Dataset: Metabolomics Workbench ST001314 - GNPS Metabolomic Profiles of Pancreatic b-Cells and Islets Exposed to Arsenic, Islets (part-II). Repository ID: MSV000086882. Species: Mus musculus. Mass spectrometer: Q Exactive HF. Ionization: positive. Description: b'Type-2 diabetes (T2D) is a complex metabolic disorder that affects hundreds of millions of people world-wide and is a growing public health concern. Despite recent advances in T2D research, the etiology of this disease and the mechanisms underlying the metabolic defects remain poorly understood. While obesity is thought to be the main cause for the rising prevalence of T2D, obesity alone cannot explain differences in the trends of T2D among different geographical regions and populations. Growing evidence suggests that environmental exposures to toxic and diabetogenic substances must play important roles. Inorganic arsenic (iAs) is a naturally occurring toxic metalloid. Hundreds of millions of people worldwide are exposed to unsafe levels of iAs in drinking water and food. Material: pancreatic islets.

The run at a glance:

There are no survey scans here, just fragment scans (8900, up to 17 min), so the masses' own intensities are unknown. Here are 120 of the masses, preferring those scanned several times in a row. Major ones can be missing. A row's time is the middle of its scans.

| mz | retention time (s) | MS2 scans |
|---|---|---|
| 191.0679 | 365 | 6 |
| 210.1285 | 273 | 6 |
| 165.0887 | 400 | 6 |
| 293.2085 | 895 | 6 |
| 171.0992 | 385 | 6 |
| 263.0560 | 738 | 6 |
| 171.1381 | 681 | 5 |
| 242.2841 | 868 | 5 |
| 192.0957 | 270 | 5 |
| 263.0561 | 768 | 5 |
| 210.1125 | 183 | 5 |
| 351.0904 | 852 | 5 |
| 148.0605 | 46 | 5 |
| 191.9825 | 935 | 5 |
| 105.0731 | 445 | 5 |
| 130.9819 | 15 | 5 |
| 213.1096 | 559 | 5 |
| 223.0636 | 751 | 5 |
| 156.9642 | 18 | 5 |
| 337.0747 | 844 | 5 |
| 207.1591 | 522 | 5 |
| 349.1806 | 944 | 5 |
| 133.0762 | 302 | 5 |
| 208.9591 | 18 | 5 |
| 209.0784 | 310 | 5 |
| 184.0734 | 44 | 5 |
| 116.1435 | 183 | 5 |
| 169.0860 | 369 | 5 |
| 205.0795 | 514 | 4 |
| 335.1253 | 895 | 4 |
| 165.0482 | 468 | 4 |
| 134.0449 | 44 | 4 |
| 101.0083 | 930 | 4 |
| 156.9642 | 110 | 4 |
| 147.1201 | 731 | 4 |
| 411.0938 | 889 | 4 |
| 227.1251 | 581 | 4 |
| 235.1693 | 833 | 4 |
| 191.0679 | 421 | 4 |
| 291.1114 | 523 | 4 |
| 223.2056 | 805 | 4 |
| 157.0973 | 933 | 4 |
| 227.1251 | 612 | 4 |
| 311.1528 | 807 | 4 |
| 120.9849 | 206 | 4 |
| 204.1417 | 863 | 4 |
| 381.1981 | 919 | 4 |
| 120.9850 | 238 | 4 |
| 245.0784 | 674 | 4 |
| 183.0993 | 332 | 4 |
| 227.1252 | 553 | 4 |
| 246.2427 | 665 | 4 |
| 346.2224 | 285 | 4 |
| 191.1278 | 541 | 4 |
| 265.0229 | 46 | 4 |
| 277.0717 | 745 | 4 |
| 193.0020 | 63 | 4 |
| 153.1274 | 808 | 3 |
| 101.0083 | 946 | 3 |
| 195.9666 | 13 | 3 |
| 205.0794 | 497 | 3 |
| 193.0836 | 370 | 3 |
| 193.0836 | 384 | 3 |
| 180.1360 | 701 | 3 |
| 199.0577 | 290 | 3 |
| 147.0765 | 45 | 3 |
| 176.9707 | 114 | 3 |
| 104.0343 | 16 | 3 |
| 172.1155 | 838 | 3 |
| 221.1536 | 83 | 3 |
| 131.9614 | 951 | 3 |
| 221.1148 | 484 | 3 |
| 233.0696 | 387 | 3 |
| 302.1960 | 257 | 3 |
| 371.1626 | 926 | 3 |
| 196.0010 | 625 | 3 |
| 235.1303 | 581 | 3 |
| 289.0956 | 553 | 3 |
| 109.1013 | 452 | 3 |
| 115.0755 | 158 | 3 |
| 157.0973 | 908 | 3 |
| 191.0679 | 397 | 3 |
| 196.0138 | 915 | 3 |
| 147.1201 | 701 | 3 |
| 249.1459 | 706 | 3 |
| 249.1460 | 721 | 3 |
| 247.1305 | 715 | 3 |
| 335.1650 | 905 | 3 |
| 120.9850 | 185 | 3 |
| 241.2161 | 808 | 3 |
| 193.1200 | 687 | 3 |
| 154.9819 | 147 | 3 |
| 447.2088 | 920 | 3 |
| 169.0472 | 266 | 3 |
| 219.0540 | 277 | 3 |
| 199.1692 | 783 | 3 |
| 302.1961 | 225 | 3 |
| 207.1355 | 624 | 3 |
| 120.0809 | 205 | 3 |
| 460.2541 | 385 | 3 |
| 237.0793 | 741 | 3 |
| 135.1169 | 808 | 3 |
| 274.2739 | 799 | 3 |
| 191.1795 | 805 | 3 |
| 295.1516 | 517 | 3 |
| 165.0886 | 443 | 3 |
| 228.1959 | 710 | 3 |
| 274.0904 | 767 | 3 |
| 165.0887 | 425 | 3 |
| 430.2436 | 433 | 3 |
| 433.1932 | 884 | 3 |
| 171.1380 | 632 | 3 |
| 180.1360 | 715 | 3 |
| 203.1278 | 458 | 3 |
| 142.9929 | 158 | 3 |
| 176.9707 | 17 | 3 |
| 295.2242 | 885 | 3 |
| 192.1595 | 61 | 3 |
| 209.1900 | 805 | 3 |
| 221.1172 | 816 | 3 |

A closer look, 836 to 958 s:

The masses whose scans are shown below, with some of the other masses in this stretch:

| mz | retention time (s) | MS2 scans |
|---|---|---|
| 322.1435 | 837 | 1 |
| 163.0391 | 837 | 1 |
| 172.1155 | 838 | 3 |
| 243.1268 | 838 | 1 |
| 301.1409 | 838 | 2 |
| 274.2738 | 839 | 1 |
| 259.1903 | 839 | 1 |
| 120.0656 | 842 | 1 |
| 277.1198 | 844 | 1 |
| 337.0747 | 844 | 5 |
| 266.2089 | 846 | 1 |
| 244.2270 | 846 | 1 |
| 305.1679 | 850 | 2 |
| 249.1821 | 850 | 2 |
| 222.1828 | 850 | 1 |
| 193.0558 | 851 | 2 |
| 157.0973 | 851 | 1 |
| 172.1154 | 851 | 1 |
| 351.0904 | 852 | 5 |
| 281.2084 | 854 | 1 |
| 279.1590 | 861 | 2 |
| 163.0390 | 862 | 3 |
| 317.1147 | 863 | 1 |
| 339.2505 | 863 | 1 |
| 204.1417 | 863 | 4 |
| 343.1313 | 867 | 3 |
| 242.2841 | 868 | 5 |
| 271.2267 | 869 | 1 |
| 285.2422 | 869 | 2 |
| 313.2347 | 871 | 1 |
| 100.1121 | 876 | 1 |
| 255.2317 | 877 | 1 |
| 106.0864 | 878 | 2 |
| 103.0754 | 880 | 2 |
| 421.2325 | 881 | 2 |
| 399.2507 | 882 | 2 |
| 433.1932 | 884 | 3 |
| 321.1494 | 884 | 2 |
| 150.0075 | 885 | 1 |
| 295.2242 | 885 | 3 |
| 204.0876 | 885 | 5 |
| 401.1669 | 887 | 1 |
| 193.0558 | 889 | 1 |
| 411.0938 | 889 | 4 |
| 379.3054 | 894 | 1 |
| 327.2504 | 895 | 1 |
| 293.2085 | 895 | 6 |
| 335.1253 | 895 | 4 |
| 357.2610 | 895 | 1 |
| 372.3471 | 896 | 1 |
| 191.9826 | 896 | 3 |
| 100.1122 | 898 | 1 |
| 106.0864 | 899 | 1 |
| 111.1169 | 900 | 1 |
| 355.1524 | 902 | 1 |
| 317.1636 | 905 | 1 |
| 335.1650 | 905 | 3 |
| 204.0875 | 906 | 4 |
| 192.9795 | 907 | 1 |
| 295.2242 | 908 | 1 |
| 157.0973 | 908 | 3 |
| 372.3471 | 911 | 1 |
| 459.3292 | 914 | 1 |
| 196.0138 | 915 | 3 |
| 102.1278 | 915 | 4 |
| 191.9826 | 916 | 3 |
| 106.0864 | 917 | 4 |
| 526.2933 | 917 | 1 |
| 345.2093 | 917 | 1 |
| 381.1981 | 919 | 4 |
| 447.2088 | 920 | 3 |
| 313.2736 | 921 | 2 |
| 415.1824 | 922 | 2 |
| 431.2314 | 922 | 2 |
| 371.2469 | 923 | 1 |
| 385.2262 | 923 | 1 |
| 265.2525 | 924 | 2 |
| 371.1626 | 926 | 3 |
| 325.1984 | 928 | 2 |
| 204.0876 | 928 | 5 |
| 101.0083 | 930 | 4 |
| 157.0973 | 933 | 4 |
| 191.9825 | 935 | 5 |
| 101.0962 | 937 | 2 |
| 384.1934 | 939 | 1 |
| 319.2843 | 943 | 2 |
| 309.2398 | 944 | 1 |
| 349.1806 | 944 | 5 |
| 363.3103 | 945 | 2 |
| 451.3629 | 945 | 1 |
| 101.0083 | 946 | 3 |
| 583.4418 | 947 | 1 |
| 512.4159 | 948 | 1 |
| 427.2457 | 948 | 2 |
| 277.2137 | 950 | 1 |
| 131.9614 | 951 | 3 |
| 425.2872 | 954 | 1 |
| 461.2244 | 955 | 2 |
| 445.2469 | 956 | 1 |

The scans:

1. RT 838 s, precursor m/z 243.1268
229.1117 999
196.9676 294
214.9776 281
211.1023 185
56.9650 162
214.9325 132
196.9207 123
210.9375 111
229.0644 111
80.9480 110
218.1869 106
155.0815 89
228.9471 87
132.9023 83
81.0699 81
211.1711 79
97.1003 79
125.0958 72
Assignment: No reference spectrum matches. Formula: undetermined.

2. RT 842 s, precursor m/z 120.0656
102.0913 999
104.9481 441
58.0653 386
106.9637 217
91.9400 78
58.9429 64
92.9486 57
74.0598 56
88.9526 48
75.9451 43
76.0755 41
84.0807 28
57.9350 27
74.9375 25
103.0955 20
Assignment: C4H10NO3+; most likely C4H9NO3 as [M+H]+. No structure assigned.

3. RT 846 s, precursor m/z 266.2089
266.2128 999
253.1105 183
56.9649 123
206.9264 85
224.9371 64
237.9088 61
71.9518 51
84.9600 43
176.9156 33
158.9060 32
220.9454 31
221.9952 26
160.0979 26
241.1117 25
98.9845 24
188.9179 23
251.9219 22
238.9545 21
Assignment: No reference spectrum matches. Formula: undetermined.

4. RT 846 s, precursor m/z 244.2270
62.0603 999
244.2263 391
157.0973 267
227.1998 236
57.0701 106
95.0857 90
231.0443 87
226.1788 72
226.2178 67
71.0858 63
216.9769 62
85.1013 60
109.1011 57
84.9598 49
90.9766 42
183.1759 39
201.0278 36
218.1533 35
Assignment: [M+H]+ of NAE 12:0, C14H29NO2 (rule-based lipid annotation).
Peak assignments:
57.0701 C4H9+
62.0603 C2H8NO+
71.0858 C5H11+
85.1013 C6H13+
95.0857 C7H11+
109.1011 C8H13+
227.1998 C14H27O2+ (loss of NH3)
244.2263 C14H30NO2+ precursor

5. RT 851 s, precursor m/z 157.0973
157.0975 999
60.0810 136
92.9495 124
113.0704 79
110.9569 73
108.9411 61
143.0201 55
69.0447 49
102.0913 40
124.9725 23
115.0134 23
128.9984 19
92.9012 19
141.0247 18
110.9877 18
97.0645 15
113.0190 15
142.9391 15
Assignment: Tentative composition C7H13N2O2+.

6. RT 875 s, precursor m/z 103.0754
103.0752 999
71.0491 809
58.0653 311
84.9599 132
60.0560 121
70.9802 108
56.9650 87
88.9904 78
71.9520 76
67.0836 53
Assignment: C5H11O2+; most likely C5H10O2 as [M+H]+. No structure assigned.
Peak assignments:
71.0491 C4H7O+ (loss of CH4O)
103.0752 C5H11O2+ precursor
Chance of each structure for C5H10O2 [M+H]+:
Methyl isobutyrate, COC(=O)C(C)C 0.45
Methyl butyrate, CCCC(=O)OC 0.10
none of these 0.45

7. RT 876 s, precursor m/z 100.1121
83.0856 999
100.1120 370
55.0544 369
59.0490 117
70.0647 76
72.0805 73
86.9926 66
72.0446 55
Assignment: Composition C6H14N+; not identified further. Likely class: Organonitrogen compounds.
Peak assignments:
55.0544 C4H7+ (loss of C2H7N)
70.0647 C4H8N+ (loss of C2H6)
72.0805 C4H10N+ (loss of C2H4)
83.0856 C6H11+ (loss of NH3)
100.1120 C6H14N+ precursor

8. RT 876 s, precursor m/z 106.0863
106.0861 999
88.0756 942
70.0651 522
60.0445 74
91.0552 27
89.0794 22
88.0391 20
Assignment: [M+H]+ of C4H11NO2: Diethanolamine, OCCNCCO. Likely class: Organonitrogen compounds.
Peak assignments:
60.0445 C2H6NO+ (loss of C2H6O)
70.0651 C4H8N+ (loss of 2 H2O)
88.0756 C4H10NO+ (loss of H2O)
106.0861 C4H12NO2+ precursor
Chance of each structure for C4H11NO2 [M+H]+:
Diethanolamine, OCCNCCO 0.92
none of these 0.08

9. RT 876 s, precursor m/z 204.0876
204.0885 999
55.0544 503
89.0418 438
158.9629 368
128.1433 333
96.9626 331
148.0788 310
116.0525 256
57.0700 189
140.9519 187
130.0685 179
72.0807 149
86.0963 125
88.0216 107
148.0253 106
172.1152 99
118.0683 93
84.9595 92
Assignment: Composition C9H18NS2+; not identified further. This ion alone may not settle the call.
Peak assignments:
55.0544 C4H7+
57.0700 C4H9+
72.0807 C4H10N+
86.0963 C5H12N+
88.0216 C3H6NS+
89.0418 C4H9S+
116.0525 C5H10NS+ (loss of C4H8S)
118.0683 C5H12NS+ (loss of C4H6S)
128.1433 C8H18N+ (loss of CS2)
130.0685 C6H12NS+ (loss of C3H6S)
148.0253 C5H10NS2+ (loss of C4H8)
172.1152 C9H18NS+ (loss of S)
204.0885 C9H18NS2+ precursor

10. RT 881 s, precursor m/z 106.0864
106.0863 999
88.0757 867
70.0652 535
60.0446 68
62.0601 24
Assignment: [M+H]+ of C4H11NO2: Diethanolamine, OCCNCCO. Likely class: Organonitrogen compounds.
Peak assignments:
60.0446 C2H6NO+ (loss of C2H6O)
70.0652 C4H8N+ (loss of 2 H2O)
88.0757 C4H10NO+ (loss of H2O)
106.0863 C4H12NO2+ precursor
Chance of each structure for C4H11NO2 [M+H]+:
Diethanolamine, OCCNCCO 0.92
none of these 0.08

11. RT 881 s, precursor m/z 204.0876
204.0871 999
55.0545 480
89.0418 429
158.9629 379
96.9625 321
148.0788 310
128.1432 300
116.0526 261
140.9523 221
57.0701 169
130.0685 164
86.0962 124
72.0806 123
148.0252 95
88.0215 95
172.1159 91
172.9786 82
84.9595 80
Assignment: Composition C9H18NS2+; not identified further. This ion alone may not settle the call.
Peak assignments:
55.0545 C4H7+
57.0701 C4H9+
72.0806 C4H10N+
86.0962 C5H12N+
88.0215 C3H6NS+
89.0418 C4H9S+
116.0526 C5H10NS+ (loss of C4H8S)
128.1432 C8H18N+ (loss of CS2)
130.0685 C6H12NS+ (loss of C3H6S)
148.0252 C5H10NS2+ (loss of C4H8)
172.1159 C9H18NS+ (loss of S)
204.0871 C9H18NS2+ precursor

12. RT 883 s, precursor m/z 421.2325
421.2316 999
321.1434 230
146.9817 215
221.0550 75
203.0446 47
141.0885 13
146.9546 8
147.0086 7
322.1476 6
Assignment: C18H39NaO7P+; most likely C18H39O7P as [M+Na]+. No structure assigned.
Peak assignments:
141.0885 C6H14NaO2+
146.9817 C2H5NaO4P+
203.0446 C6H13NaO4P+
221.0550 C6H15NaO5P+
321.1434 C12H27NaO6P+
421.2316 C18H39NaO7P+ precursor
Chance of each structure for C18H39O7P [M+Na]+:
Tri(butoxyethyl)phosphate, CCCCOCCOP(=O)(OCCOCCCC)OCCOCCCC 0.17
none of these 0.83

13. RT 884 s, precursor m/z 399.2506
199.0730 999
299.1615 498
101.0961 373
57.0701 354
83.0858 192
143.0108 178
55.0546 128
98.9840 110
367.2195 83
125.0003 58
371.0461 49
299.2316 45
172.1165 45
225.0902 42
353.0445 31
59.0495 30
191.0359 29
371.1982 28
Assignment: Elutes with scan 12, and together they fit one molecule, C18H39O7P, as [M+Na]+ there and [M+H]+ here. [M+H]+ of C18H39O7P: Tri(butoxyethyl)phosphate, CCCCOCCOP(=O)(OCCOCCCC)OCCOCCCC. Likely class: Organic phosphoric acids and derivatives.
Peak assignments:
55.0546 C4H7+
57.0701 C4H9+ (*CCCC)
83.0858 C6H11+
98.9840 H4O4P+
101.0961 C6H13O+ (*CCOCCCC)
125.0003 C2H6O4P+
143.0108 C2H8O5P+
199.0730 C6H16O5P+
299.1615 C12H28O6P+ (*OP(=O)(OCCOCCCC)OCCOCCCC)
Chance of each structure for C18H39O7P [M+H]+:
Tri(butoxyethyl)phosphate, CCCCOCCOP(=O)(OCCOCCCC)OCCOCCCC 0.96
none of these 0.04

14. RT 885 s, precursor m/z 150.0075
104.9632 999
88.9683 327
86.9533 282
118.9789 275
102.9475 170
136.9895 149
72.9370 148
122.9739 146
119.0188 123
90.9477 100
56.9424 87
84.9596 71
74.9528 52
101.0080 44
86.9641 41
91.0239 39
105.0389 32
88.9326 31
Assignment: Likely inorganic or metal-containing ion.

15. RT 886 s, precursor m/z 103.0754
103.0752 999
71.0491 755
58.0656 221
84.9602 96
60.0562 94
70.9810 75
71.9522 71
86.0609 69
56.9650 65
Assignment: C5H11O2+; most likely C5H10O2 as [M+H]+. No structure assigned.
Peak assignments:
71.0491 C4H7O+ (loss of CH4O)
103.0752 C5H11O2+ precursor
Chance of each structure for C5H10O2 [M+H]+:
Methyl isobutyrate, COC(=O)C(C)C 0.45
Methyl butyrate, CCCC(=O)OC 0.10
none of these 0.45

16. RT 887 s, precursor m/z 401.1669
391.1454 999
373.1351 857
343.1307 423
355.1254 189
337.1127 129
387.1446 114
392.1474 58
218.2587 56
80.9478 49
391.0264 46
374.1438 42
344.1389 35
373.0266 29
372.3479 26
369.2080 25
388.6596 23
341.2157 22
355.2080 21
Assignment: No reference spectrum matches. Formula: undetermined. Mass differences fit C2H4 to 373.1351, C2H6O to 355.1254.

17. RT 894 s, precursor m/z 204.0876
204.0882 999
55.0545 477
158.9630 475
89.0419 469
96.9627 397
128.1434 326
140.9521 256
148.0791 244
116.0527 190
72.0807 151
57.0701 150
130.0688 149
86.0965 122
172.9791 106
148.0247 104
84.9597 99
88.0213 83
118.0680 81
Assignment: Composition C9H18NS2+; not identified further. This ion alone may not settle the call.
Peak assignments:
55.0545 C4H7+
57.0701 C4H9+
72.0807 C4H10N+
86.0965 C5H12N+
88.0213 C3H6NS+
89.0419 C4H9S+
116.0527 C5H10NS+ (loss of C4H8S)
118.0680 C5H12NS+ (loss of C4H6S)
128.1434 C8H18N+ (loss of CS2)
130.0688 C6H12NS+ (loss of C3H6S)
148.0247 C5H10NS2+ (loss of C4H8)
204.0882 C9H18NS2+ precursor

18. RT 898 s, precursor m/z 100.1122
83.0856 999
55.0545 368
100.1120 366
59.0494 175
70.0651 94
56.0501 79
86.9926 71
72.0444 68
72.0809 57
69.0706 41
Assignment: Composition C6H14N+; not identified further. Likely class: Organonitrogen compounds.
Peak assignments:
55.0545 C4H7+ (loss of C2H7N)
56.0501 C3H6N+ (loss of C3H8)
69.0706 C5H9+ (loss of CH5N)
70.0651 C4H8N+ (loss of C2H6)
72.0809 C4H10N+ (loss of C2H4)
83.0856 C6H11+ (loss of NH3)
100.1120 C6H14N+ precursor

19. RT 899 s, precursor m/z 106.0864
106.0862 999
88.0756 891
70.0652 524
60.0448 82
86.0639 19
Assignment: [M+H]+ of C4H11NO2: Diethanolamine, OCCNCCO. Likely class: Organonitrogen compounds.
Peak assignments:
60.0448 C2H6NO+ (loss of C2H6O)
70.0652 C4H8N+ (loss of 2 H2O)
88.0756 C4H10NO+ (loss of H2O)
106.0862 C4H12NO2+ precursor
Chance of each structure for C4H11NO2 [M+H]+:
Diethanolamine, OCCNCCO 0.92
none of these 0.08

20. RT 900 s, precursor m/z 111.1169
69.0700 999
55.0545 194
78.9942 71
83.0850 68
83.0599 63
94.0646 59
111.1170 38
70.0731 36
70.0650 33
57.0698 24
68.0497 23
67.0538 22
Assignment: Composition C8H15+; not identified further.
Peak assignments:
55.0545 C4H7+ (loss of C4H8)
69.0700 C5H9+ (loss of C3H6)
83.0850 C6H11+ (loss of C2H4)
111.1170 C8H15+ precursor

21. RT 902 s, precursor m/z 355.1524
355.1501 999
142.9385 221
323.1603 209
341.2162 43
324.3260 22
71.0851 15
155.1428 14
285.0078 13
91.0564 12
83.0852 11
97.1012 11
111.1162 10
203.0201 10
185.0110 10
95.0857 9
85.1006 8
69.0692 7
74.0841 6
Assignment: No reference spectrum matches. Formula: undetermined.

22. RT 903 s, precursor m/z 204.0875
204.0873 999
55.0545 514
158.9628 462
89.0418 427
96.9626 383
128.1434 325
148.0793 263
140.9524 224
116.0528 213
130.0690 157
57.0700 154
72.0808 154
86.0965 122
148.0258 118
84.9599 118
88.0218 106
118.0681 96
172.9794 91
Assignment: Composition C9H18NS2+; not identified further. This ion alone may not settle the call.
Peak assignments:
55.0545 C4H7+
57.0700 C4H9+
72.0808 C4H10N+
86.0965 C5H12N+
88.0218 C3H6NS+
89.0418 C4H9S+
116.0528 C5H10NS+ (loss of C4H8S)
118.0681 C5H12NS+ (loss of C4H6S)
128.1434 C8H18N+ (loss of CS2)
130.0690 C6H12NS+ (loss of C3H6S)
148.0258 C5H10NS2+ (loss of C4H8)
204.0873 C9H18NS2+ precursor

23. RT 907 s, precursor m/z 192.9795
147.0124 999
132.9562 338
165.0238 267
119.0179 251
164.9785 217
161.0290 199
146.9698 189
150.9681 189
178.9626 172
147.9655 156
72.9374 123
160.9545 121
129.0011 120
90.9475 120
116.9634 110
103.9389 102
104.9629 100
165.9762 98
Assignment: Likely inorganic or metal-containing ion.

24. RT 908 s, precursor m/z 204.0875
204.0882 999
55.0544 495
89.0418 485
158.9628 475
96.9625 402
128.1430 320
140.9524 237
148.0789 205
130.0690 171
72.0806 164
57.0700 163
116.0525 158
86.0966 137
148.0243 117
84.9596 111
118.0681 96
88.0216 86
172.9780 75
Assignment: Composition C9H18NS2+; not identified further. This ion alone may not settle the call.
Peak assignments:
55.0544 C4H7+
57.0700 C4H9+
72.0806 C4H10N+
86.0966 C5H12N+
88.0216 C3H6NS+
89.0418 C4H9S+
116.0525 C5H10NS+ (loss of C4H8S)
118.0681 C5H12NS+ (loss of C4H6S)
128.1430 C8H18N+ (loss of CS2)
130.0690 C6H12NS+ (loss of C3H6S)
148.0243 C5H10NS2+ (loss of C4H8)
204.0882 C9H18NS2+ precursor

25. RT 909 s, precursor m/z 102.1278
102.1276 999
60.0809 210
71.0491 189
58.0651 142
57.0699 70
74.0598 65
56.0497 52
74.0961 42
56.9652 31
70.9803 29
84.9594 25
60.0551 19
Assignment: Composition C6H16N+; not identified further. Likely class: Organonitrogen compounds.
Peak assignments:
57.0699 C4H9+ (loss of C2H7N)
58.0651 C3H8N+ (loss of C3H8)
60.0809 C3H10N+ (loss of C3H6)
74.0961 C4H12N+ (loss of C2H4)
102.1276 C6H16N+ precursor

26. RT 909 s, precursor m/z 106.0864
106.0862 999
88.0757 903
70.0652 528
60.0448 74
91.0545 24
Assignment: [M+H]+ of C4H11NO2: Diethanolamine, OCCNCCO. Likely class: Organonitrogen compounds.
Peak assignments:
60.0448 C2H6NO+ (loss of C2H6O)
70.0652 C4H8N+ (loss of 2 H2O)
88.0757 C4H10NO+ (loss of H2O)
106.0862 C4H12NO2+ precursor
Chance of each structure for C4H11NO2 [M+H]+:
Diethanolamine, OCCNCCO 0.92
none of these 0.08

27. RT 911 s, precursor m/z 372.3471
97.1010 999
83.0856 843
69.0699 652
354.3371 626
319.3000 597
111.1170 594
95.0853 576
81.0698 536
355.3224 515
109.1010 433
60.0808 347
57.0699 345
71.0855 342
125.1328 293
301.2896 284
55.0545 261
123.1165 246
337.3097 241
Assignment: Composition C22H46NO3+; not identified further.
Peak assignments:
55.0545 C4H7+
57.0699 C4H9+
69.0699 C5H9+
71.0855 C5H11+
81.0698 C6H9+
83.0856 C6H11+
95.0853 C7H11+
97.1010 C7H13+
109.1010 C8H13+
111.1170 C8H15+
123.1165 C9H15+
125.1328 C9H17+
301.2896 C22H37+
319.3000 C22H39O+ (loss of 2 H2O + NH3)
337.3097 C22H41O2+ (loss of H2O + NH3)
354.3371 C22H44NO2+ (loss of H2O)

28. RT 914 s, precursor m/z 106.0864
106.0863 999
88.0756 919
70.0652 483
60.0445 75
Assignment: [M+H]+ of C4H11NO2: Diethanolamine, OCCNCCO.
Peak assignments:
60.0445 C2H6NO+ (loss of C2H6O)
70.0652 C4H8N+ (loss of 2 H2O)
88.0756 C4H10NO+ (loss of H2O)
106.0863 C4H12NO2+ precursor
Chance of each structure for C4H11NO2 [M+H]+:
Diethanolamine, OCCNCCO 0.92
none of these 0.08

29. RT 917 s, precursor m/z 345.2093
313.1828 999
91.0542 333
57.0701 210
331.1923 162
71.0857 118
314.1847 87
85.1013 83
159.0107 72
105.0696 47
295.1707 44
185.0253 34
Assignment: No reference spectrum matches. Tentative formulas, best first: C18H33O4S+ 0.40. Mass differences fit CH4O to 313.1828.

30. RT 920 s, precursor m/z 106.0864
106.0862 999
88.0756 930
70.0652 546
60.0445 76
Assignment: Neutral formula C4H11NO2 ([M+H]+); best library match Diethanolamine, SMILES OCCNCCO. Belongs to Organic nitrogen compounds / Organonitrogen compounds.
Peak assignments:
60.0445 C2H6NO+ (loss of C2H6O)
70.0652 C4H8N+ (loss of 2 H2O)
88.0756 C4H10NO+ (loss of H2O)
106.0862 C4H12NO2+ precursor

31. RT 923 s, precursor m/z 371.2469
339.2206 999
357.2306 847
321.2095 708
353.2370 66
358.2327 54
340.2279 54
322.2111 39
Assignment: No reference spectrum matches. Tentative formulas, best first: C18H35N4O2S+ 0.44. Mass differences fit CH4O to 339.2206.

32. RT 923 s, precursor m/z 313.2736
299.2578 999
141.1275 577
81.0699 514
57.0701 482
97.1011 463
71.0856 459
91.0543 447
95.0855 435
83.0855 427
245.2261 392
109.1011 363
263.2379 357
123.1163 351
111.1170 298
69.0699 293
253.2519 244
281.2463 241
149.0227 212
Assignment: C19H37O3+; most likely C19H36O3 as [M+H]+. No structure assigned. Likely class: Fatty Acyls.
Peak assignments:
57.0701 C4H9+
69.0699 C5H9+
71.0856 C5H11+
81.0699 C6H9+
83.0855 C6H11+
91.0543 C7H7+
95.0855 C7H11+
97.1011 C7H13+
109.1011 C8H13+
111.1170 C8H15+
123.1163 C9H15+
141.1275 C9H17O+
245.2261 C18H29+
253.2519 C17H33O+ (loss of C2H4O2)
281.2463 C18H33O2+ (loss of CH4O)
299.2578 C18H35O3+ (loss of CH2)
Chance of each structure for C19H36O3 [M+H]+:
Methyl 10-oxooctadecanoate, CCCCCCCCC(=O)CCCCCCCCC(=O)OC 0.27
none of these 0.73

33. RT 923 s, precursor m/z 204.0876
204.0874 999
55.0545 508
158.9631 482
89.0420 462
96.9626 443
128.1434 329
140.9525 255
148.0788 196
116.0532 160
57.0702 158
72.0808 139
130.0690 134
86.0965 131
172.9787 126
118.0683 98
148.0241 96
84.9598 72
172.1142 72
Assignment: Composition C9H18NS2+; not identified further. This ion alone may not settle the call.
Peak assignments:
55.0545 C4H7+
57.0702 C4H9+
72.0808 C4H10N+
86.0965 C5H12N+
89.0420 C4H9S+
116.0532 C5H10NS+ (loss of C4H8S)
118.0683 C5H12NS+ (loss of C4H6S)
128.1434 C8H18N+ (loss of CS2)
130.0690 C6H12NS+ (loss of C3H6S)
148.0241 C5H10NS2+ (loss of C4H8)
204.0874 C9H18NS2+ precursor

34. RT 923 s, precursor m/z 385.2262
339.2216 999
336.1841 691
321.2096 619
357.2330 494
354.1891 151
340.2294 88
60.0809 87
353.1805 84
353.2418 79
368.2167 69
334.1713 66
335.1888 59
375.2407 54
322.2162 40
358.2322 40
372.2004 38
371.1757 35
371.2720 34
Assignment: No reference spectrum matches. Formula: undetermined. Mass differences fit CH2O2 to 339.2216, CH2O2 + H2O to 321.2096.

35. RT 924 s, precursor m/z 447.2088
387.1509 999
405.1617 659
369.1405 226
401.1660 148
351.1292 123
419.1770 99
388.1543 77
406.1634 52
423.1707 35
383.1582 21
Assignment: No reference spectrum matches. Formula: undetermined. Mass differences fit C3H6 to 405.1617, C2H6O to 401.1660.

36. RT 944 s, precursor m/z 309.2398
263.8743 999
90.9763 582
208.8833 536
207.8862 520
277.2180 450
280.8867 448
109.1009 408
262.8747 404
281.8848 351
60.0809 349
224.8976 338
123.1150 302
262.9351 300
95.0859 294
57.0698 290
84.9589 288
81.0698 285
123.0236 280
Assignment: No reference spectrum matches. Formula: undetermined.

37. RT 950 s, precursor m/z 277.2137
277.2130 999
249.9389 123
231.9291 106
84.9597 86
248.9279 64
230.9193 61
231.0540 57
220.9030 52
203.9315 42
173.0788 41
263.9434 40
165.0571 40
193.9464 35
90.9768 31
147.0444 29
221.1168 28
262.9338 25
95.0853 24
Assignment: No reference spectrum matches. Formula: undetermined.

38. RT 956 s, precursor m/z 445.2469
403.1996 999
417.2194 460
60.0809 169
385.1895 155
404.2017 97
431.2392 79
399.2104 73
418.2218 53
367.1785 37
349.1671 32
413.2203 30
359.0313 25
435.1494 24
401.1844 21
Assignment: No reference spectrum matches. Formula: undetermined. Mass differences fit C3H6 to 403.1996.

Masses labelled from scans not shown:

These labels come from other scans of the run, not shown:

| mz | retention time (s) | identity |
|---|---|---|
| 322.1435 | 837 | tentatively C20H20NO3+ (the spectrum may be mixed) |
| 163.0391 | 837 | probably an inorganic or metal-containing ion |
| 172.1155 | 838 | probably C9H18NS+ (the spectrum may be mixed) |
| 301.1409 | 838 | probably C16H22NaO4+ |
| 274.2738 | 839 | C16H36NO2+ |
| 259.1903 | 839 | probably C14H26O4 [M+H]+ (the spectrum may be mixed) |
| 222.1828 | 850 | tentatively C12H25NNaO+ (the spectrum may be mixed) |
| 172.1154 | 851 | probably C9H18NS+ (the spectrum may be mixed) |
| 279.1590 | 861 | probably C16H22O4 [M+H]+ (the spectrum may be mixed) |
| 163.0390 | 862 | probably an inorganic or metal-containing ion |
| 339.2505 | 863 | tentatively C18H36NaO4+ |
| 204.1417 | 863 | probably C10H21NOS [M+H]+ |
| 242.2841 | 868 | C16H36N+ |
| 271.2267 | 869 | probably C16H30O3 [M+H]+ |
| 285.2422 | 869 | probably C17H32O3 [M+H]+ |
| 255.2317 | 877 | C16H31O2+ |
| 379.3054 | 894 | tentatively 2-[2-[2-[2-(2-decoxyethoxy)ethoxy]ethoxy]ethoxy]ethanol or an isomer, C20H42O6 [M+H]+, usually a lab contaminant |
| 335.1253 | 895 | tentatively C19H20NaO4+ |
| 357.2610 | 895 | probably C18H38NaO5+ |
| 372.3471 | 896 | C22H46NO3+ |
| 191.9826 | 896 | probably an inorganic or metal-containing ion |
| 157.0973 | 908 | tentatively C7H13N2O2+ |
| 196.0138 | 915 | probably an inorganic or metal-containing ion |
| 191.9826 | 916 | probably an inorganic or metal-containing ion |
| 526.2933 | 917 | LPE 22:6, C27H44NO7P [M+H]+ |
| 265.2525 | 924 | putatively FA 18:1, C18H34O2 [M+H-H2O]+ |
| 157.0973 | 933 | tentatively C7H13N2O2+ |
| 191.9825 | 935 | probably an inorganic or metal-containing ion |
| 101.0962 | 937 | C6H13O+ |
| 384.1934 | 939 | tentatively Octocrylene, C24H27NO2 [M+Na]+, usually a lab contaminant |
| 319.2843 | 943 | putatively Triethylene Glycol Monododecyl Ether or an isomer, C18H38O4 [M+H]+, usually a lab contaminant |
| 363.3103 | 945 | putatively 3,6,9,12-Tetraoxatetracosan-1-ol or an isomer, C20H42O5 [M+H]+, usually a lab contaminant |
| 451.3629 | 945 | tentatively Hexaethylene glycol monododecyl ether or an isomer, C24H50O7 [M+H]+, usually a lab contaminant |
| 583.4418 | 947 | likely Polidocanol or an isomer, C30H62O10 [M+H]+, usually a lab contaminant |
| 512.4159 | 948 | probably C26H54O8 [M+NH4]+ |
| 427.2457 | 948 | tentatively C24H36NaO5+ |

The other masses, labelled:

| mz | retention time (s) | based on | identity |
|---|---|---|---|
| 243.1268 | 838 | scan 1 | not assigned |
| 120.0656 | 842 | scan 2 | probably C4H9NO3 [M+H]+ |
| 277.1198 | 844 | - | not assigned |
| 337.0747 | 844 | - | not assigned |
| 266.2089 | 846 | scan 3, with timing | probably [M+Na]+ of the molecule that gives 244.2270 (NAE 12:0) |
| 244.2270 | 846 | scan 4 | NAE 12:0, C14H29NO2 [M+H]+ |
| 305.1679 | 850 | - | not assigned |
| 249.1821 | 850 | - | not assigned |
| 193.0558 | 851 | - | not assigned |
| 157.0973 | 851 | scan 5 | tentatively C7H13N2O2+ |
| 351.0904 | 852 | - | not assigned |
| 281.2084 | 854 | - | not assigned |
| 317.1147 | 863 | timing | probably [M+K]+ of the molecule that gives 279.1590 (C16H22O4) |
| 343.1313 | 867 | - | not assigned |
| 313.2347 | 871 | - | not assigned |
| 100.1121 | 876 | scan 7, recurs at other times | C6H14N+ (perhaps background, or a peak's tail) |
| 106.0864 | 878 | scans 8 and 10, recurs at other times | Diethanolamine, C4H11NO2 [M+H]+, usually a lab contaminant (perhaps background, or a peak's tail) |
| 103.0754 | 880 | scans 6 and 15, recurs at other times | probably C5H10O2 [M+H]+ (perhaps background, or a peak's tail) |
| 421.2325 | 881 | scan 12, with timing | probably [M+Na]+ of the molecule that gives 399.2507 (Tri(butoxyethyl)phosphate), usually a lab contaminant |
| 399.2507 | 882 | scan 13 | Tri(butoxyethyl)phosphate, C18H39O7P [M+H]+, usually a lab contaminant |
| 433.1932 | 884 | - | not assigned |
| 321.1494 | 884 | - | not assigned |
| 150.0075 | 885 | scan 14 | probably an inorganic or metal-containing ion |
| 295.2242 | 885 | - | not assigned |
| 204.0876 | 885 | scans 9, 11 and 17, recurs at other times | probably C9H18NS2+ (perhaps background, or a peak's tail) |
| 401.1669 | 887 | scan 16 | not assigned |
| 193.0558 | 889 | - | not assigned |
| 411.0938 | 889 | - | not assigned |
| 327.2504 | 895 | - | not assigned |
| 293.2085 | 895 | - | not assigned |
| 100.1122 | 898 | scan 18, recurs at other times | C6H14N+ (perhaps background, or a peak's tail) |
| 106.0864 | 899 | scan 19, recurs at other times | Diethanolamine, C4H11NO2 [M+H]+, usually a lab contaminant (perhaps background, or a peak's tail) |
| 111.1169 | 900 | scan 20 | C8H15+ |
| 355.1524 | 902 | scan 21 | not assigned |
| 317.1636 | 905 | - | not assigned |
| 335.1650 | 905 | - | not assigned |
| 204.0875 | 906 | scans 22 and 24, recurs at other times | probably C9H18NS2+ (perhaps background, or a peak's tail) |
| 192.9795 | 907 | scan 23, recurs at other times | probably an inorganic or metal-containing ion (perhaps background, or a peak's tail) |
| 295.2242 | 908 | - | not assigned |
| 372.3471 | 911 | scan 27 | C22H46NO3+ |
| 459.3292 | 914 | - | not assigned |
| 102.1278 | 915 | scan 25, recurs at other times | C6H16N+ (perhaps background, or a peak's tail) |
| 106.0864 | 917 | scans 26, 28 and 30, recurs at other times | Diethanolamine, C4H11NO2 [M+H]+, usually a lab contaminant (perhaps background, or a peak's tail) |
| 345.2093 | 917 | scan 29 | not assigned |
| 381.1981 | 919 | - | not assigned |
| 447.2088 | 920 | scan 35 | not assigned |
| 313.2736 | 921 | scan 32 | probably C19H36O3 [M+H]+ |
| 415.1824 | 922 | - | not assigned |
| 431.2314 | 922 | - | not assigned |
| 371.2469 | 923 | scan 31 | not assigned |
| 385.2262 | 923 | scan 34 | not assigned |
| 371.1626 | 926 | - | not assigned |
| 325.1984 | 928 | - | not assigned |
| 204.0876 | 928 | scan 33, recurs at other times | probably C9H18NS2+ (perhaps background, or a peak's tail) |
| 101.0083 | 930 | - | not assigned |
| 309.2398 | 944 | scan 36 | not assigned |
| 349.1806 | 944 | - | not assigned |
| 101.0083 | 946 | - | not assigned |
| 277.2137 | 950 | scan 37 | not assigned |
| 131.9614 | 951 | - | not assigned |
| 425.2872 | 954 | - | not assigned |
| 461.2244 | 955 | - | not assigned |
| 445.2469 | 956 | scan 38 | not assigned |

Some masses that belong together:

- At 846 s, 2 masses probably come from one molecule, NAE 12:0 (C14H29NO2): 244.2270 [M+H]+ and 266.2089 [M+Na]+.
- At 861 s, 2 masses probably come from one molecule, C16H22O4: 279.1590 [M+H]+ and 317.1147 [M+K]+.
- At 882 s, 2 masses probably come from one molecule, Tri(butoxyethyl)phosphate (C18H39O7P), usually a lab contaminant: 399.2507 [M+H]+ and 421.2325 [M+Na]+.